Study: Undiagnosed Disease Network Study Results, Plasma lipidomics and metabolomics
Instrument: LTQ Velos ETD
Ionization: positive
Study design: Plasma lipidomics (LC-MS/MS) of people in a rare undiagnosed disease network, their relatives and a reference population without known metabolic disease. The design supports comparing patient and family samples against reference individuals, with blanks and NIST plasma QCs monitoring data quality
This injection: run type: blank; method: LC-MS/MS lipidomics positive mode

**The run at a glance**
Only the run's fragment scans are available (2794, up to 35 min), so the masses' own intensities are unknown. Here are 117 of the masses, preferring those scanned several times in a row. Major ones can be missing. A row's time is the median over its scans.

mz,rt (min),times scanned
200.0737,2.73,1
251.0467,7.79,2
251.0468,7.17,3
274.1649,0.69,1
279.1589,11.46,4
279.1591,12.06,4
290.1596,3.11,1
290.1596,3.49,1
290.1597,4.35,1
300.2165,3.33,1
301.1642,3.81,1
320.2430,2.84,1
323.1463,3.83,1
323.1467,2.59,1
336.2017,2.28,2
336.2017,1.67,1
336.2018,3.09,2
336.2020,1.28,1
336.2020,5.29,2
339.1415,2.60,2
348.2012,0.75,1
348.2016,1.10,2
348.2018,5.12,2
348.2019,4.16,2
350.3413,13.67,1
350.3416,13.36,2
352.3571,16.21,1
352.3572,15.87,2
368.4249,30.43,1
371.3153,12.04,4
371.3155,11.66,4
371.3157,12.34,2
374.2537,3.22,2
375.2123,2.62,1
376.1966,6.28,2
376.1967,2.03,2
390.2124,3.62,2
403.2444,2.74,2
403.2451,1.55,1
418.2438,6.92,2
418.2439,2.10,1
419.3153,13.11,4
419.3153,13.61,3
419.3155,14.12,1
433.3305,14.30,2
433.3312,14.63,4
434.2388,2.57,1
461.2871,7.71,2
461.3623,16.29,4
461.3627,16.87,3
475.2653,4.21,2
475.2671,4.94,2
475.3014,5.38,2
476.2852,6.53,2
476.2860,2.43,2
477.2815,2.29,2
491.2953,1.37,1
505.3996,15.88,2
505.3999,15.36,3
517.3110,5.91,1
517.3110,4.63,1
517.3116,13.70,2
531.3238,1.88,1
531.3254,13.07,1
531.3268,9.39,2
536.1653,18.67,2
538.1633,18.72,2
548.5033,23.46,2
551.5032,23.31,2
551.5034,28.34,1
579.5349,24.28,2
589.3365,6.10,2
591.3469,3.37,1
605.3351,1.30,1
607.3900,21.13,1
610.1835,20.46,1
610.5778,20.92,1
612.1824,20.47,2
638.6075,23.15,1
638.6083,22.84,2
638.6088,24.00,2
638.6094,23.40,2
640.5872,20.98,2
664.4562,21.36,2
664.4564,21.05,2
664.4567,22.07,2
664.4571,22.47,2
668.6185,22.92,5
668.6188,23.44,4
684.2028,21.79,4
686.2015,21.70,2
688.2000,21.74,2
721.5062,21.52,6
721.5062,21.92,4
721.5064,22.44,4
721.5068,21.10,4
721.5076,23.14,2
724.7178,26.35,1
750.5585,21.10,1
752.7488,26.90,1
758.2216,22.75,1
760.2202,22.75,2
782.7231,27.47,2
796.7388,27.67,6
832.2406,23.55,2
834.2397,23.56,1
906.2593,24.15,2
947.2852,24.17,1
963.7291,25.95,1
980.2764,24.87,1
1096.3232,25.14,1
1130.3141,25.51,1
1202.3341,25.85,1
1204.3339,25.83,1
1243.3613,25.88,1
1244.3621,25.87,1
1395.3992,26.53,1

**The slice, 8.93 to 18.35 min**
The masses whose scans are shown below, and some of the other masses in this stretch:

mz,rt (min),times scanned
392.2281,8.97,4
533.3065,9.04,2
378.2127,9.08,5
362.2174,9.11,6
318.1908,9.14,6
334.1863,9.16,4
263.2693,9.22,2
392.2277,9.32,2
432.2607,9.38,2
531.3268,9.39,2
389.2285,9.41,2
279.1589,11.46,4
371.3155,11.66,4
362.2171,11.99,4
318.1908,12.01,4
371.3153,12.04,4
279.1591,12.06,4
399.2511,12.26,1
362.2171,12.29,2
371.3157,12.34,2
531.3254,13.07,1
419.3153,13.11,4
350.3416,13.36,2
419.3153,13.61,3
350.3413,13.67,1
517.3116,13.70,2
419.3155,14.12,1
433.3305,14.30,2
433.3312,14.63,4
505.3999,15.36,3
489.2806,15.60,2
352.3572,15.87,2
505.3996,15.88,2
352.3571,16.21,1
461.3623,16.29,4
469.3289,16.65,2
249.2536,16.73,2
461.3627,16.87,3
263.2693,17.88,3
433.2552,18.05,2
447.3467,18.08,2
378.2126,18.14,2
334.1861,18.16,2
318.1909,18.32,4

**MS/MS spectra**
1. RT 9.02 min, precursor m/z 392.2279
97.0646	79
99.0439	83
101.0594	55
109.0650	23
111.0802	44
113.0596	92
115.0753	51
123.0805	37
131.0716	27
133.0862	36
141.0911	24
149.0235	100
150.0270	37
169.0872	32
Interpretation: Ion formula probably C18H34NO8+. This scan alone may not settle the call.
Peaks:
  97.0646 C6H9O+
  99.0439 C5H7O2+
  101.0594 C5H9O2+
  109.0650 C7H9O+
  111.0802 C7H11O+
  113.0596 C6H9O2+
  115.0753 C6H11O2+
  123.0805 C8H11O+
  133.0862 C6H13O3+
  141.0911 C8H13O2+
  149.0235 C8H5O3+

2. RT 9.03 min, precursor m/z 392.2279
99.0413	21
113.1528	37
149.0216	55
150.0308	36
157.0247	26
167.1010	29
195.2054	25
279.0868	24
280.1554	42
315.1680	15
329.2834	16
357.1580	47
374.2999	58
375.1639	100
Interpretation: Ion formula probably C18H34NO8+. This scan alone may not settle the call. Much of the strong signal is not assigned to this ion.

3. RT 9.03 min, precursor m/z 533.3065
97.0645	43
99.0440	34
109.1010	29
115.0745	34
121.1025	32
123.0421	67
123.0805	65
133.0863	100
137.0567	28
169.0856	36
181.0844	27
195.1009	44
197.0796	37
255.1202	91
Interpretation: Ion formula probably C28H46NaO8+. This scan alone may not settle the call.
Peaks:
  97.0645 C6H9O+
  99.0440 C5H7O2+
  109.1010 C8H13+
  115.0745 C6H11O2+
  123.0421 C5H8NaO2+
  123.0805 C8H11O+
  137.0567 C6H10NaO2+
  169.0856 C9H13O3+
  181.0844 C8H14NaO3+
  195.1009 C11H15O3+
  255.1202 C11H20NaO5+

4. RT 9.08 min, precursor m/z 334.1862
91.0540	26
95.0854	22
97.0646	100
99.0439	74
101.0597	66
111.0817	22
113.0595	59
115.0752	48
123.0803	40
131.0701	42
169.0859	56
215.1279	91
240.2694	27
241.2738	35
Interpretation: Ion formula probably C15H28NO7+. This spectrum alone may not be enough to confirm it.
Peaks:
  91.0540 C7H7+
  95.0854 C7H11+
  97.0646 C6H9O+
  99.0439 C5H7O2+
  101.0597 C5H9O2+
  113.0595 C6H9O2+
  115.0752 C6H11O2+
  123.0803 C8H11O+
  131.0701 C6H11O3+
  169.0859 C9H13O3+
  215.1279 C11H19O4+

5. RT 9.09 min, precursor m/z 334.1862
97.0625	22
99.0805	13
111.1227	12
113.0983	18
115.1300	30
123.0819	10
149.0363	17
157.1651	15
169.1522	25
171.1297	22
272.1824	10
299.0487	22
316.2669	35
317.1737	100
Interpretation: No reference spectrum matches. No confident formula. Small ions: 99.0805 C6H11O+.

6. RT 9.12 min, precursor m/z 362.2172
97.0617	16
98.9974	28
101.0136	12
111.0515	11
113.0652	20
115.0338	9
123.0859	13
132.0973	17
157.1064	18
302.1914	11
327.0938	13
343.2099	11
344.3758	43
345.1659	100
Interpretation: Ion formula C17H32NO7+; adduct and structure open. This scan alone may not settle the call. Much of the strong signal is not assigned to this ion.

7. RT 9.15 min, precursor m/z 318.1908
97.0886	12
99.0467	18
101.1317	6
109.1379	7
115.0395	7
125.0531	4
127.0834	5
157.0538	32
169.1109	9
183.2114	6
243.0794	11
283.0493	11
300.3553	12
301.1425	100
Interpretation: Ion formula C15H28NO6+; adduct and structure open. This scan alone may not settle the call. Much of the strong signal is not assigned to this ion.

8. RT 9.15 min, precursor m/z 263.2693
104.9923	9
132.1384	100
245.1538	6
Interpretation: Ion formula probably C14H35N2O2+.
Peaks:
  132.1384 C7H18NO+

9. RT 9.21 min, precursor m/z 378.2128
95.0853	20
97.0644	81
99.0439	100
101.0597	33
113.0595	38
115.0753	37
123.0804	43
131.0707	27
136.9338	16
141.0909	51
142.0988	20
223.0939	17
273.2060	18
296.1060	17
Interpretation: Ion formula probably C17H32NO8+. This spectrum alone may not be enough to confirm it.
Peaks:
  95.0853 C7H11+
  97.0644 C6H9O+
  99.0439 C5H7O2+
  101.0597 C5H9O2+
  113.0595 C6H9O2+
  115.0753 C6H11O2+
  123.0804 C8H11O+
  131.0707 C6H11O3+
  141.0909 C8H13O2+
  273.2060 C15H29O4+

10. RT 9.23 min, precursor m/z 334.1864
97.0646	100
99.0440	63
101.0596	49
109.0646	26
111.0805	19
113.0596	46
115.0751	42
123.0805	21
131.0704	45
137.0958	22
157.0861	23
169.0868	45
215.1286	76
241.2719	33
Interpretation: Ion formula probably C15H28NO7+. This spectrum alone may not be enough to confirm it.
Peaks:
  97.0646 C6H9O+
  99.0440 C5H7O2+
  101.0596 C5H9O2+
  109.0646 C7H9O+
  111.0805 C7H11O+
  113.0596 C6H9O2+
  115.0751 C6H11O2+
  123.0805 C8H11O+
  131.0704 C6H11O3+
  137.0958 C9H13O+
  157.0861 C8H13O3+
  169.0868 C9H13O3+
  215.1286 C11H19O4+

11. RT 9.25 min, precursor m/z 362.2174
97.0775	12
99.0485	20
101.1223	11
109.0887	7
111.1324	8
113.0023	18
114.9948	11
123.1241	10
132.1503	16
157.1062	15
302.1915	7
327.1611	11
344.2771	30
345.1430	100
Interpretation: Ion formula C17H32NO7+; adduct and structure open. This scan alone may not settle the call. Much of the strong signal is not assigned to this ion.

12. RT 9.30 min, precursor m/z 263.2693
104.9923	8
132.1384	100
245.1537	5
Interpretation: Ion formula probably C14H35N2O2+.
Peaks:
  132.1384 C7H18NO+

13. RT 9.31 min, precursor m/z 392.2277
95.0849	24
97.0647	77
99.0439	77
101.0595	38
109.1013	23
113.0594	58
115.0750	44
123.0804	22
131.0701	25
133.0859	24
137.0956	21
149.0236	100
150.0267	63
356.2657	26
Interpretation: Ion formula probably C18H34NO8+. This scan alone may not settle the call.
Peaks:
  95.0849 C7H11+
  97.0647 C6H9O+
  99.0439 C5H7O2+
  101.0595 C5H9O2+
  109.1013 C8H13+
  113.0594 C6H9O2+
  115.0750 C6H11O2+
  123.0804 C8H11O+
  131.0701 C6H11O3+
  133.0859 C6H13O3+
  137.0956 C9H13O+
  149.0236 C8H5O3+

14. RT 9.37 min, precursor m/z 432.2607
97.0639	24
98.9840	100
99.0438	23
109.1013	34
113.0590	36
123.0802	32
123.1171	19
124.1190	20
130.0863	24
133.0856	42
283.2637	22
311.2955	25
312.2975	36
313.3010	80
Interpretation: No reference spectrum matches. No confident formula. Small ions: 133.0856 C6H13O3+, 130.0863 C6H12NO2+, 123.1171 C9H15+, 123.0802 C8H11O+, 109.1013 C8H13+, 99.0438 C5H7O2+. Possible markers: 133.0856 (polyethylene glycol unit).

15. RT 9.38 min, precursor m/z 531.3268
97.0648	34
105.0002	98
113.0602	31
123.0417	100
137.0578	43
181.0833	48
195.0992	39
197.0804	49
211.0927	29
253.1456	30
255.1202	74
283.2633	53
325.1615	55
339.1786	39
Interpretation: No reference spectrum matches. No confident formula. Small ions: 113.0602 C6H9O2+, 97.0648 C6H9O+.

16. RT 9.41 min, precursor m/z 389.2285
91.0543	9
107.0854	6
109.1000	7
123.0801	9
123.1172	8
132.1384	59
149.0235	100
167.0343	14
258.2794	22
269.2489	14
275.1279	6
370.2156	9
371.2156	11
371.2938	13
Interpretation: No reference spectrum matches. No confident formula. Small ions: 132.1384 C7H18NO+, 123.1172 C9H15+, 123.0801 C8H11O+, 107.0854 C8H11+, 91.0543 C7H7+.

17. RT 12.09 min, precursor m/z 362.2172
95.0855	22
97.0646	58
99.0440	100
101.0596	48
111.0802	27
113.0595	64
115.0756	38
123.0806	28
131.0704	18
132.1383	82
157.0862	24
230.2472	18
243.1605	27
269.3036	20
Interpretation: Ion formula C17H32NO7+; adduct and structure open.
Peaks:
  95.0855 C7H11+
  97.0646 C6H9O+
  99.0440 C5H7O2+
  101.0596 C5H9O2+
  111.0802 C7H11O+
  113.0595 C6H9O2+
  115.0756 C6H11O2+
  123.0806 C8H11O+
  131.0704 C6H11O3+
  157.0862 C8H13O3+
  230.2472 C14H32NO+

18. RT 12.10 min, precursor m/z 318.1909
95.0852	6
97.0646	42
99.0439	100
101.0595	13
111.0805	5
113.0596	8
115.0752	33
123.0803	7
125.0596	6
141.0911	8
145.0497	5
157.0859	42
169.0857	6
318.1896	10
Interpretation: C15H28NO6+; most likely C15H24O6 as [M+NH4]+. No structure assigned.
Peaks:
  95.0852 C7H11+
  97.0646 C6H9O+
  99.0439 C5H7O2+
  101.0595 C5H9O2+
  111.0805 C7H11O+
  113.0596 C6H9O2+
  115.0752 C6H11O2+
  123.0803 C8H11O+
  125.0596 C7H9O2+
  141.0911 C8H13O2+
  145.0497 C6H9O4+
  157.0859 C8H13O3+
  169.0857 C9H13O3+
  318.1896 precursor

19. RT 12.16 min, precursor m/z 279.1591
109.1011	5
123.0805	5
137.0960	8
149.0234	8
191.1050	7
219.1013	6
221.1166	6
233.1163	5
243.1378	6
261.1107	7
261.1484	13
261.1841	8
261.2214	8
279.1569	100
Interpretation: Ion formula C16H23O4+; adduct and structure open.
Peaks:
  109.1011 C8H13+
  123.0805 C8H11O+
  137.0960 C9H13O+
  149.0234 C8H5O3+
  219.1013 C13H15O3+ (C3H8O lost)
  221.1166 C13H17O3+ (C3H6O lost)
  233.1163 C14H17O3+ (C2H6O lost)
  243.1378 C16H19O2+ (2 H2O lost)
  261.1484 C16H21O3+ (H2O lost)
  279.1569 precursor

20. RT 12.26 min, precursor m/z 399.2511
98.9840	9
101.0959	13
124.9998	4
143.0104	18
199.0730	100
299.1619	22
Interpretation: [M+H]+ of C18H39O7P. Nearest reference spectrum Tri(butoxyethyl)phosphate, CCCCOCCOP(=O)(OCCOCCCC)OCCOCCCC; the fit is partial, so an isomer is as likely. (Organic acids and derivatives > Organic phosphoric acids and derivatives).
Peaks:
  98.9840 H4O4P+
  101.0959 C6H13O+
  124.9998 C2H6O4P+
  143.0104 C2H8O5P+
  199.0730 C6H16O5P+
  299.1619 C12H28O6P+

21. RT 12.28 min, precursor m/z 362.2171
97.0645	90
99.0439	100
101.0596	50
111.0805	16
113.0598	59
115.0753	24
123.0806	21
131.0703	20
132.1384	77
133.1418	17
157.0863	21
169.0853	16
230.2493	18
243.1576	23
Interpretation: Ion formula C17H32NO7+; adduct and structure open.
Peaks:
  97.0645 C6H9O+
  99.0439 C5H7O2+
  101.0596 C5H9O2+
  111.0805 C7H11O+
  113.0598 C6H9O2+
  115.0753 C6H11O2+
  123.0806 C8H11O+
  131.0703 C6H11O3+
  157.0863 C8H13O3+
  169.0853 C9H13O3+

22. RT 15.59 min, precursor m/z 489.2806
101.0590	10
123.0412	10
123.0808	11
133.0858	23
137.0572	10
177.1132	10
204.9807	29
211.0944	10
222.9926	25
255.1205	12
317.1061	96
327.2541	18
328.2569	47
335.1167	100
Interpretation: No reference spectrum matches. No confident formula. Small ions: 133.0858 C6H13O3+, 123.0808 C8H11O+. Possible markers: 133.0858 (polyethylene glycol unit).

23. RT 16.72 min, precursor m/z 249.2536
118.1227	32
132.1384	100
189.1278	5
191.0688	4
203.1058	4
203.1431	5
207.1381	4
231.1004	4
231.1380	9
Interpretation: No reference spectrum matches. No confident formula. Small ions: 132.1384 C7H18NO+, 118.1227 C6H16NO+.

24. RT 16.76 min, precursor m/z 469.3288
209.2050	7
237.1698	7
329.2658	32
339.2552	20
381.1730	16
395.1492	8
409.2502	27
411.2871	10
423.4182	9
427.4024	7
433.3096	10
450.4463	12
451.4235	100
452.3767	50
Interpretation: Ion formula probably C28H46NaO4+. This ion alone may not settle the call.

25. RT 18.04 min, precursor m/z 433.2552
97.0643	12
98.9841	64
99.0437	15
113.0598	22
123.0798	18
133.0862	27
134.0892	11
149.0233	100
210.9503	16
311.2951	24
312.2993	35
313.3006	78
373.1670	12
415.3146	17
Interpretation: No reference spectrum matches. No confident formula. Small ions: 133.0862 C6H13O3+, 113.0598 C6H9O2+, 99.0437 C5H7O2+, 97.0643 C6H9O+. Possible markers: 133.0862 (polyethylene glycol unit).

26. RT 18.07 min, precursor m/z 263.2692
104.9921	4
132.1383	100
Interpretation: Ion formula probably C14H35N2O2+.
Peaks:
  132.1383 C7H18NO+

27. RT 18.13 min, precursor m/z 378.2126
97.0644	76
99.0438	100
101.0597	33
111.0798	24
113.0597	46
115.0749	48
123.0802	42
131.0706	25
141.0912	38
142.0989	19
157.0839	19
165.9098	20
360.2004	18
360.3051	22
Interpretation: Ion formula probably C17H32NO8+. This spectrum alone may not be enough to confirm it.
Peaks:
  97.0644 C6H9O+
  99.0438 C5H7O2+
  101.0597 C5H9O2+
  111.0798 C7H11O+
  113.0597 C6H9O2+
  115.0749 C6H11O2+
  123.0802 C8H11O+
  131.0706 C6H11O3+
  141.0912 C8H13O2+

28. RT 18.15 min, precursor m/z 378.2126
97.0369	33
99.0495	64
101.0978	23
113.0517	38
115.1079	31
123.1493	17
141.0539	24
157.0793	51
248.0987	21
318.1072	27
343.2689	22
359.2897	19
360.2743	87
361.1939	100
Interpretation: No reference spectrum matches. No confident formula.

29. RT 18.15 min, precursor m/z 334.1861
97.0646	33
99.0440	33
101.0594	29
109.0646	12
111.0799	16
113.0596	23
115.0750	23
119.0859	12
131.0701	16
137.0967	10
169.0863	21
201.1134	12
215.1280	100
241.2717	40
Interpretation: Ion formula probably C15H28NO7+. This spectrum alone may not be enough to confirm it.
Peaks:
  97.0646 C6H9O+
  99.0440 C5H7O2+
  101.0594 C5H9O2+
  109.0646 C7H9O+
  111.0799 C7H11O+
  113.0596 C6H9O2+
  115.0750 C6H11O2+
  119.0859 C9H11+
  131.0701 C6H11O3+
  137.0967 C9H13O+
  169.0863 C9H13O3+
  215.1280 C11H19O4+

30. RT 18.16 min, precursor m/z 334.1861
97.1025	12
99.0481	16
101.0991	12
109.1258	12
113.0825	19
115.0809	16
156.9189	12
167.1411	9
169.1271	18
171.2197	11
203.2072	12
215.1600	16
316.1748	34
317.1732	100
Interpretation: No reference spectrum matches. No confident formula. Losses from the precursor: H2O to 316.1748. Small ions: 113.0825 C4H9N4+.

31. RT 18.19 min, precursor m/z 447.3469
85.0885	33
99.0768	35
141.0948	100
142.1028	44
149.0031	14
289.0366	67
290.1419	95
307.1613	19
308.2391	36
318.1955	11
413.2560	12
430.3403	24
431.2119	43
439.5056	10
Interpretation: Ion formula probably C28H47O4+. This scan alone may not settle the call. Much of the strong signal is not assigned to this ion.

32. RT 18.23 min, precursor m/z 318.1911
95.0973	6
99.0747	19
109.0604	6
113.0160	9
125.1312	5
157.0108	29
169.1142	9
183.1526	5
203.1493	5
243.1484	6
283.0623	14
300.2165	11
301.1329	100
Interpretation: Ion formula C15H28NO6+; adduct and structure open. This scan alone may not settle the call. Much of the strong signal is not assigned to this ion.

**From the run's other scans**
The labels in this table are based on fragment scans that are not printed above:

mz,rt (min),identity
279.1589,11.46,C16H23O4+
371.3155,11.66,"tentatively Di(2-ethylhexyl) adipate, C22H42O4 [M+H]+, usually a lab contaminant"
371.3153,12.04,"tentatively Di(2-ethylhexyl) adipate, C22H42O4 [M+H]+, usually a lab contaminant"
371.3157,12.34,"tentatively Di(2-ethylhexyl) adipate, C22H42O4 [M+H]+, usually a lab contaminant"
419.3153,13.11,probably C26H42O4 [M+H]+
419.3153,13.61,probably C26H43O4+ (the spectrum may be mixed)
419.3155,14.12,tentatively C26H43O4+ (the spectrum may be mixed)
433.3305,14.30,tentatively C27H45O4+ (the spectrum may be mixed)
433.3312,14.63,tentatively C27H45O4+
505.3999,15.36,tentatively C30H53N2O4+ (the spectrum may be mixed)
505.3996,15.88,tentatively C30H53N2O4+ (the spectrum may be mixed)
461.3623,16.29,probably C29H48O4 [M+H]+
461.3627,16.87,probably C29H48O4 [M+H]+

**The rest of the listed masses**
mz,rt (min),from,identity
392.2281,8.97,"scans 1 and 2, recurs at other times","tentatively C18H34NO8+ (perhaps background, or a peak's tail)"
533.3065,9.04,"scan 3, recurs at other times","tentatively C28H46NaO8+ (perhaps background, or a peak's tail)"
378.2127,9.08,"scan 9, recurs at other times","tentatively C17H32NO8+ (perhaps background, or a peak's tail)"
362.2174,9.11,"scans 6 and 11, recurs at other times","probably C17H32NO7+ (the spectrum may be mixed) (perhaps background, or a peak's tail)"
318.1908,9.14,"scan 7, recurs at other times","probably C15H28NO6+ (the spectrum may be mixed) (perhaps background, or a peak's tail)"
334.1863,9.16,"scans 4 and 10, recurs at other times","tentatively C15H28NO7+ (perhaps background, or a peak's tail)"
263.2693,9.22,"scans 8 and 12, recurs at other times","tentatively C14H35N2O2+ (perhaps background, or a peak's tail)"
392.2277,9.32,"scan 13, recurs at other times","tentatively C18H34NO8+ (perhaps background, or a peak's tail)"
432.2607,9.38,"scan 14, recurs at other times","unlabelled (perhaps background, or a peak's tail)"
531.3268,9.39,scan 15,unlabelled
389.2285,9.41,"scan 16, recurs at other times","unlabelled (perhaps background, or a peak's tail)"
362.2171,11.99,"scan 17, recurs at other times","C17H32NO7+ (perhaps background, or a peak's tail)"
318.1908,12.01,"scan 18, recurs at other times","probably C15H24O6 [M+NH4]+ (perhaps background, or a peak's tail)"
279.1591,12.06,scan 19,C16H23O4+
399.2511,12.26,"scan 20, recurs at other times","tentatively Tri(butoxyethyl)phosphate or an isomer, C18H39O7P [M+H]+, usually a lab contaminant (perhaps background, or a peak's tail)"
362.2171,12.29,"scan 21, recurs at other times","C17H32NO7+ (perhaps background, or a peak's tail)"
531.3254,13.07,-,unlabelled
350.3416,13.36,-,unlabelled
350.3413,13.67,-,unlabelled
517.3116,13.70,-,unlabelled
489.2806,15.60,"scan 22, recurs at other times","unlabelled (perhaps background, or a peak's tail)"
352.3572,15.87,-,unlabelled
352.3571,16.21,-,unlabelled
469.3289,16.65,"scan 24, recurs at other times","tentatively C28H46NaO4+ (perhaps background, or a peak's tail)"
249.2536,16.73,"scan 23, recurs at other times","unlabelled (perhaps background, or a peak's tail)"
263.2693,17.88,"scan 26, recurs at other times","tentatively C14H35N2O2+ (perhaps background, or a peak's tail)"
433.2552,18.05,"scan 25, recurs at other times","unlabelled (perhaps background, or a peak's tail)"
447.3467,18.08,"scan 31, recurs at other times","tentatively C28H47O4+ (the spectrum may be mixed) (perhaps background, or a peak's tail)"
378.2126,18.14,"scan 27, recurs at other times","tentatively C17H32NO8+ (perhaps background, or a peak's tail)"
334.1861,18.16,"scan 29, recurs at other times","tentatively C15H28NO7+ (perhaps background, or a peak's tail)"
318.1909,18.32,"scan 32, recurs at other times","probably C15H28NO6+ (the spectrum may be mixed) (perhaps background, or a peak's tail)"